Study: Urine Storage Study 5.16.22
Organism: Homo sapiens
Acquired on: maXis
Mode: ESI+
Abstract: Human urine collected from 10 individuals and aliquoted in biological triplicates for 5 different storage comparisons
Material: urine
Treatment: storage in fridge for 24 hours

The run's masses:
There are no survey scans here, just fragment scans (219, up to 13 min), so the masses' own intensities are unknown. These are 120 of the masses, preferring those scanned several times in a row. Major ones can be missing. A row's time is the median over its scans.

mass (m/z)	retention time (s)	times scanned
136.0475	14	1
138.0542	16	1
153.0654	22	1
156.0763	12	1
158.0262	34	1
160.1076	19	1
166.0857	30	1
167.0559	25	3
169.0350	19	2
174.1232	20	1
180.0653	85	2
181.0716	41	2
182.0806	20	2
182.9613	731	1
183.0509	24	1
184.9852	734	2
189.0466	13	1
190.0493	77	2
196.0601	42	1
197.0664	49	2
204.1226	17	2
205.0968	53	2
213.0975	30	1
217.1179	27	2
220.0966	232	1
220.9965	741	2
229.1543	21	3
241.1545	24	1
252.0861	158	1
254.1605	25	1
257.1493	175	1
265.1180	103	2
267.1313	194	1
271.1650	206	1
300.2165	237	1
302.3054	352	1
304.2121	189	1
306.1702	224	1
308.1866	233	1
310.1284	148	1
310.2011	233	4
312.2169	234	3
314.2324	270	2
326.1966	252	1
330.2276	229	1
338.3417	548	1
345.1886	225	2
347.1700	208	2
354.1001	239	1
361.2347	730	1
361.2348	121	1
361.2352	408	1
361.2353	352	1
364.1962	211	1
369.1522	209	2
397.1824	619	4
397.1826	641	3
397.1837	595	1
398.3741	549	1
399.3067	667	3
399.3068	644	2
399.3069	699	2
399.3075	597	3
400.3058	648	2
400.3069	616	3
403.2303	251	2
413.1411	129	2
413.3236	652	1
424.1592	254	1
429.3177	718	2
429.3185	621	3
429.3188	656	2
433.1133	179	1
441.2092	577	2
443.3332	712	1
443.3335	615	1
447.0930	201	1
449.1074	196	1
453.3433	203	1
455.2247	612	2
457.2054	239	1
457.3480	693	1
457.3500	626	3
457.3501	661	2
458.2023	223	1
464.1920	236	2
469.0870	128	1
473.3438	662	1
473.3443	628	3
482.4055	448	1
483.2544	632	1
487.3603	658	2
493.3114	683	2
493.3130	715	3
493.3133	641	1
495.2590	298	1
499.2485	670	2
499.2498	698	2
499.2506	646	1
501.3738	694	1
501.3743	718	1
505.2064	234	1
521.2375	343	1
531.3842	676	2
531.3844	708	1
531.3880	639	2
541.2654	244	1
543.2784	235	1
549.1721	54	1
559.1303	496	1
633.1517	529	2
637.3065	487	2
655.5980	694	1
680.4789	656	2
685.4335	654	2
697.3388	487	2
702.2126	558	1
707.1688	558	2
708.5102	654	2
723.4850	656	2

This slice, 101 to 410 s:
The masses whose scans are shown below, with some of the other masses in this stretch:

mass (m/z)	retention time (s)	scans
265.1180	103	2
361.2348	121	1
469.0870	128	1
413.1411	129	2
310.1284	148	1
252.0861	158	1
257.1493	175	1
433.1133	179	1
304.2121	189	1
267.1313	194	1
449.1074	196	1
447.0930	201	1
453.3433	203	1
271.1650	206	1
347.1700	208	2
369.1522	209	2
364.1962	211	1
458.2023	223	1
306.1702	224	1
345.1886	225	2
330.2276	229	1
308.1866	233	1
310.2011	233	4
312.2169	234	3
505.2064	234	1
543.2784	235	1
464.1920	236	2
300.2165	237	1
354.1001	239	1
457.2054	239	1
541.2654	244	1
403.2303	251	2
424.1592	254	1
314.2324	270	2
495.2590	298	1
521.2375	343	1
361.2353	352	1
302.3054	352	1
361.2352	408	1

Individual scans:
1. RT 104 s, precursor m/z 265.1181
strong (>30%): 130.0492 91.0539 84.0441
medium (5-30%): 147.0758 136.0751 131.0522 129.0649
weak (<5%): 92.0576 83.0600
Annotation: [M+H]+ of Phenylacetylglutamine (C13H16N2O4); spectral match. NC(=O)CCC(NC(=O)Cc1ccccc1)C(=O)O. (Carboxylic acids and derivatives).
Peak formulas, by exact mass: m/z 83.0600 C4H7N2+ | m/z 84.0441 C4H6NO+ | m/z 91.0539 C7H7+ benzyl/tropylium | m/z 129.0649 C5H9N2O2+ | m/z 130.0492 C5H8NO3+ | m/z 136.0751 C8H10NO+ | m/z 147.0758 C5H11N2O3+

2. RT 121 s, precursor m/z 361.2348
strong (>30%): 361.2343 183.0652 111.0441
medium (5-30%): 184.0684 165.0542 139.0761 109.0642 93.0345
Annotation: Low-mass fragments fit 111.0441 C6H7O2+. Candidate ion formulas, none certain: C22H33O4+, score 0.16.

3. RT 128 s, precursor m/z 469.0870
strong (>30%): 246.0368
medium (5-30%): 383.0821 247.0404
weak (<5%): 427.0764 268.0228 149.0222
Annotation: Candidate ion formulas, none certain: C22H17N2O10+, score 0.17.

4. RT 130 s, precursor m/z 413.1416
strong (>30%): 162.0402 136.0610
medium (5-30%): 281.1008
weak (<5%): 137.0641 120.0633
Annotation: N6-Threonylcarbamoyladenosine, C15H20N6O8, [M+H]+, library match (level 2). SMILES OCC1OC(n2cnc3c(NC(=O)NC(C(=O)O)C(C)O)ncnc32)C(O)C1O No standard was run, so an isomer is possible.
Peak formulas, by exact mass: m/z 136.0610 C5H6N5+ protonated adenine | m/z 162.0402 C6H4N5O+

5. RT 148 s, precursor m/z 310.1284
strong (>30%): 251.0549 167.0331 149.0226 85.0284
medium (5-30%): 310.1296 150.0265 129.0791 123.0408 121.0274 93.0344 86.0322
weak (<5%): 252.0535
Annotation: Ion formula C15H20NO6+; adduct and structure open. (p = 0.98).
Peak formulas, by exact mass: m/z 85.0284 C4H5O2+ | m/z 121.0274 C7H5O2+ | m/z 149.0226 C8H5O3+ | m/z 167.0331 C8H7O4+ | m/z 251.0549 C12H11O6+ | m/z 310.1296 C15H20NO6+ precursor

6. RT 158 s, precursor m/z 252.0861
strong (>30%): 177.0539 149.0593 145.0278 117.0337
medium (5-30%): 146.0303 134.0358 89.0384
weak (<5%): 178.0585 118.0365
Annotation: Ion formula C12H14NO5+; adduct and structure open. (p = 0.99).
Peak formulas, by exact mass: m/z 89.0384 C7H5+ | m/z 117.0337 C8H5O+ | m/z 134.0358 C8H6O2+• | m/z 145.0278 C9H5O2+ | m/z 149.0593 C9H9O2+ | m/z 177.0539 C10H9O3+

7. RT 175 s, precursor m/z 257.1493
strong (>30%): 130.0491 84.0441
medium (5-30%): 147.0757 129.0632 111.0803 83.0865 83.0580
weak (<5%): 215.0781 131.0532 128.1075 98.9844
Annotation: C12H21N2O4+; most likely C12H20N2O4 as [M+H]+. No structure assigned. (p = 0.72). Class: Carboxylic acids and derivatives.
Peak formulas, by exact mass: m/z 84.0441 C4H6NO+ | m/z 111.0803 C7H11O+ | m/z 130.0491 C5H8NO3+ | m/z 147.0757 C5H11N2O3+
Structure candidates for C12H20N2O4 [M+H]+, most likely first: N(2)-[(2E)-3-methylhex-2-enoyl]-glutamine, CCCC(C)=CC(=O)NC(CCC(N)=O)C(=O)O, p=17% | 5-amino-2-(hept-2-enoylamino)-5-oxopentanoic acid, CCCCC=CC(=O)NC(CCC(N)=O)C(=O)O (in silico), p=6% | not listed, p=77%

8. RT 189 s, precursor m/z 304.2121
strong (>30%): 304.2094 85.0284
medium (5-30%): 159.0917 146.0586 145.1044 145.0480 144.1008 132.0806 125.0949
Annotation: acylcarnitine; CAR 8:0;O; C15H29NO5; [M+H]+. The places of the oxygens and of any double bond are not determined.
Peak formulas, by exact mass: m/z 85.0284 C4H5O2+ | m/z 125.0949 C8H13O+ | m/z 132.0806 C9H10N+ | m/z 144.1008 C7H14NO2+ | m/z 145.0480 C6H9O4+ | m/z 146.0586 C9H8NO+ | m/z 304.2094 C15H30NO5+ precursor

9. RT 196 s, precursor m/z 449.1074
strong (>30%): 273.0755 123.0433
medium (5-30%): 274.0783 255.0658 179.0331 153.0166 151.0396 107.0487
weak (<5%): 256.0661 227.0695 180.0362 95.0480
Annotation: Ion formula C21H21O11+; adduct and structure open. (p = 0.99).
Peak formulas, by exact mass: m/z 107.0487 C7H7O+ | m/z 123.0433 C7H7O2+ | m/z 153.0166 C7H5O4+ | m/z 179.0331 C9H7O4+ | m/z 273.0755 C15H13O5+

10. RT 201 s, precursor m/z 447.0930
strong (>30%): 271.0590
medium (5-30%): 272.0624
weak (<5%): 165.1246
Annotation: Best ion formula, uncertain: C21H19O11+. A better scan would help confirm this. (p = 0.76).
Peak formulas, by exact mass: m/z 271.0590 C15H11O5+
Structure candidates for C21H18O11 [M+H]+, most likely first: baicalin, O=C(O)C1OC(Oc2cc3oc(-c4ccccc4)cc(=O)c3c(O)c2O)C(O)C(O)C1O, p=20% | apigenin-7-O-glucuronide, O=C(O)C1OC(Oc2cc(O)c3c(=O)cc(-c4ccc(O)cc4)oc3c2)C(O)C(O)C1O, p=3% | not listed, p=77%

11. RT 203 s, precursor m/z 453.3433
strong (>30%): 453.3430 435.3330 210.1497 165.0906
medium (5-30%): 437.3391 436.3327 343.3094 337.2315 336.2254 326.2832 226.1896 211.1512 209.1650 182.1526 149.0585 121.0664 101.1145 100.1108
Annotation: Ion formula C24H45N4O4+; adduct and structure open. (p = 0.99). Class: Lactams.
Peak formulas, by exact mass: m/z 100.1108 C6H14N+ | m/z 149.0585 C9H9O2+ | m/z 165.0906 C10H13O2+ | m/z 182.1526 C11H20NO+ | m/z 209.1650 C12H21N2O+ | m/z 226.1896 C12H24N3O+ | m/z 326.2832 C23H36N+ | m/z 336.2254 C18H30N3O3+ | m/z 343.3094 C23H39N2+ | m/z 435.3330 C24H43N4O3+ | m/z 453.3430 C24H45N4O4+ precursor

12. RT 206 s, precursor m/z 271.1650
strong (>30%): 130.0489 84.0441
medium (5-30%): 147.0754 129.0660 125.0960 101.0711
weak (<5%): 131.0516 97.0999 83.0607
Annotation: C13H23N2O4+; most likely C13H22N2O4 as [M+H]+. No structure assigned. (p = 0.94). Class: Carboxylic acids and derivatives.
Peak formulas, by exact mass: m/z 83.0607 C4H7N2+ | m/z 84.0441 C4H6NO+ | m/z 101.0711 C4H9N2O+ | m/z 125.0960 C8H13O+ | m/z 129.0660 C5H9N2O2+ | m/z 130.0489 C5H8NO3+ | m/z 147.0754 C5H11N2O3+

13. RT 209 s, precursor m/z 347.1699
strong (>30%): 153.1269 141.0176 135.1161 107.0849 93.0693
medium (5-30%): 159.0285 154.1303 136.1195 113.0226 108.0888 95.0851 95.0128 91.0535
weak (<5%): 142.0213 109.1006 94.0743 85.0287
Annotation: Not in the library, but it fragments like 2-(hydroxymethyl)-6-[4-(hydroxymethyl)-1-propan-2-ylcyclohex-3-en-1-yl]oxyoxane-3,4,5-triol (CC(C)C1(OC2OC(CO)C(O)C(O)C2O)CC=C(CO)CC1) offset by +13.9793 = +O -H2. Formula C16H26O8, [M+H]+. Treat the relationship as a lead only.
Peak formulas, by exact mass: m/z 85.0287 C4H5O2+ | m/z 91.0535 C7H7+ | m/z 93.0693 C7H9+ | m/z 95.0128 C5H3O2+ | m/z 95.0851 C7H11+ | m/z 107.0849 C8H11+ | m/z 109.1006 C8H13+ | m/z 113.0226 C5H5O3+ | m/z 135.1161 C10H15+ | m/z 141.0176 C6H5O4+ | m/z 153.1269 C10H17O+ | m/z 159.0285 C6H7O5+

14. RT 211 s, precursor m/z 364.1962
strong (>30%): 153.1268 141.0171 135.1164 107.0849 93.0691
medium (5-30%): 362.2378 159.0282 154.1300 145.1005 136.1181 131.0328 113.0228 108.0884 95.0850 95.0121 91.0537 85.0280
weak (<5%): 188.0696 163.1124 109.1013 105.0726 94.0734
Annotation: Appears at about the same time as scan 13, and the two masses fit one molecule, C16H26O8, as [M+H]+ there and [M+NH4]+ here. The ion is then C16H30NO8+.
Peak formulas, by exact mass: m/z 85.0280 C4H5O2+ | m/z 91.0537 C7H7+ | m/z 93.0691 C7H9+ | m/z 95.0121 C5H3O2+ | m/z 95.0850 C7H11+ | m/z 107.0849 C8H11+ | m/z 109.1013 C8H13+ | m/z 135.1164 C10H15+ | m/z 141.0171 C6H5O4+ | m/z 153.1268 C10H17O+ | m/z 159.0282 C6H7O5+

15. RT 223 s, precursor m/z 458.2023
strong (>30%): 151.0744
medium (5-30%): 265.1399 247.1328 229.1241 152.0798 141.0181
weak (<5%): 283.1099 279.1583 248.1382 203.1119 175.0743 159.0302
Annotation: C21H32NO10+; most likely C21H28O10 as [M+NH4]+. No structure assigned. (p = 0.98).
Peak formulas, by exact mass: m/z 141.0181 C6H5O4+ | m/z 151.0744 C9H11O2+ | m/z 247.1328 C15H19O3+
Structure candidates for C21H28O10 [M+NH4]+, most likely first: gamma-CEHC glucuronide, Cc1c(OC2OC(C(=O)O)C(O)C(O)C2O)cc2c(c1C)OC(C)(CCC(=O)O)CC2, p=45% | not listed, p=55%

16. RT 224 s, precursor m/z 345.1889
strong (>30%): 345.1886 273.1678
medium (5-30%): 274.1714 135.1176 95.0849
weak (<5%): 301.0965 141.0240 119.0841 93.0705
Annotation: C15H30NaO7+; most likely C15H30O7 as [M+Na]+. No structure assigned. A better scan would help confirm this. (p = 0.80).
Peak formulas, by exact mass: m/z 95.0849 C7H11+ | m/z 273.1678 C14H25O5+ | m/z 345.1886 C15H30NaO7+ precursor
Structure candidates for C15H30O7 [M+Na]+, most likely first: CCCCOCCOCCOCCOCCOCCC(=O)O, p=19% | CC(O)COC(C)COC(C)COC(C)COCCC(=O)O, p=5% | CC(O)COC(C)COC(C)COC(C)COC(C)C(=O)O (in silico), p=4% | not listed, p=72%

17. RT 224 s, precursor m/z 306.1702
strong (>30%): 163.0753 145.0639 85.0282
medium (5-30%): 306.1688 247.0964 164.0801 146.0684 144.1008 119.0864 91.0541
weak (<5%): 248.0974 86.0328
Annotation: Ion formula C17H24NO4+; adduct and structure open. (p = 1.00).
Peak formulas, by exact mass: m/z 85.0282 C4H5O2+ | m/z 91.0541 C7H7+ | m/z 144.1008 C7H14NO2+ | m/z 145.0639 C10H9O+ | m/z 163.0753 C10H11O2+ | m/z 247.0964 C14H15O4+ | m/z 306.1688 C17H24NO4+ precursor

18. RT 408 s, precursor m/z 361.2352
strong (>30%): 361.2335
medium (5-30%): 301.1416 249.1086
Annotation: Best ion formula, uncertain: C20H34NaO4+. A better scan would help confirm this.

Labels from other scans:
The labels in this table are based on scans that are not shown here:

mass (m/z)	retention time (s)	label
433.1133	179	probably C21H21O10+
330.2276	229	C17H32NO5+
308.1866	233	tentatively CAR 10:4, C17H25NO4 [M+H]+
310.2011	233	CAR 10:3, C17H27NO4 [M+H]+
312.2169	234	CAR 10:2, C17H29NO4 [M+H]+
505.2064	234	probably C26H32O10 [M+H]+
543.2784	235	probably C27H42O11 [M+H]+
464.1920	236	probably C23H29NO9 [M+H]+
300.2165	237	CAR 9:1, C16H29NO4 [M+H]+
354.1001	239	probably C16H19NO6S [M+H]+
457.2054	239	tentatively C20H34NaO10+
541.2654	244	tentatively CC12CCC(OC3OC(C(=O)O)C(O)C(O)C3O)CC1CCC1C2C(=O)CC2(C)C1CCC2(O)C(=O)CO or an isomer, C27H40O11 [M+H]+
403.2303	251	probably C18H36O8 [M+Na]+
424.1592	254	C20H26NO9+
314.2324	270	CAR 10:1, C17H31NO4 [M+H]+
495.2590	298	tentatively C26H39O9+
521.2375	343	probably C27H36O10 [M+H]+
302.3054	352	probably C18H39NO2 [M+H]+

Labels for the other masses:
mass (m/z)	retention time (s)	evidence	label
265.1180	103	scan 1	putatively Phenylacetylglutamine, C13H16N2O4 [M+H]+
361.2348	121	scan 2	not assigned
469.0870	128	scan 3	not assigned
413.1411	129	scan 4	putatively N6-Threonylcarbamoyladenosine, C15H20N6O8 [M+H]+
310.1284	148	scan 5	C15H20NO6+
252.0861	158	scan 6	C12H14NO5+
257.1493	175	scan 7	probably C12H20N2O4 [M+H]+
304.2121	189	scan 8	CAR 8:0;O, C15H29NO5 [M+H]+
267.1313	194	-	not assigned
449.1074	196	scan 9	C21H21O11+
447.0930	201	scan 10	tentatively C21H19O11+
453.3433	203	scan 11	C24H45N4O4+
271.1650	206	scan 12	probably C13H22N2O4 [M+H]+
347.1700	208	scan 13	probably C16H26O8 [M+H]+
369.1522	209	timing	probably [M+Na]+ of the molecule that gives 347.1700 (C16H26O8)
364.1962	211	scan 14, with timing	probably [M+NH4]+ of the molecule that gives 347.1700 (C16H26O8)
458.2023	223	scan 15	probably C21H28O10 [M+NH4]+
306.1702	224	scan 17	C17H24NO4+
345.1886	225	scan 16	probably C15H30O7 [M+Na]+
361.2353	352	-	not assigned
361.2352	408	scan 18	tentatively C20H34NaO4+

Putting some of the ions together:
- At 208 s, 3 masses probably come from one molecule, C16H26O8: 347.1700 [M+H]+, 369.1522 [M+Na]+ and 364.1962 [M+NH4]+.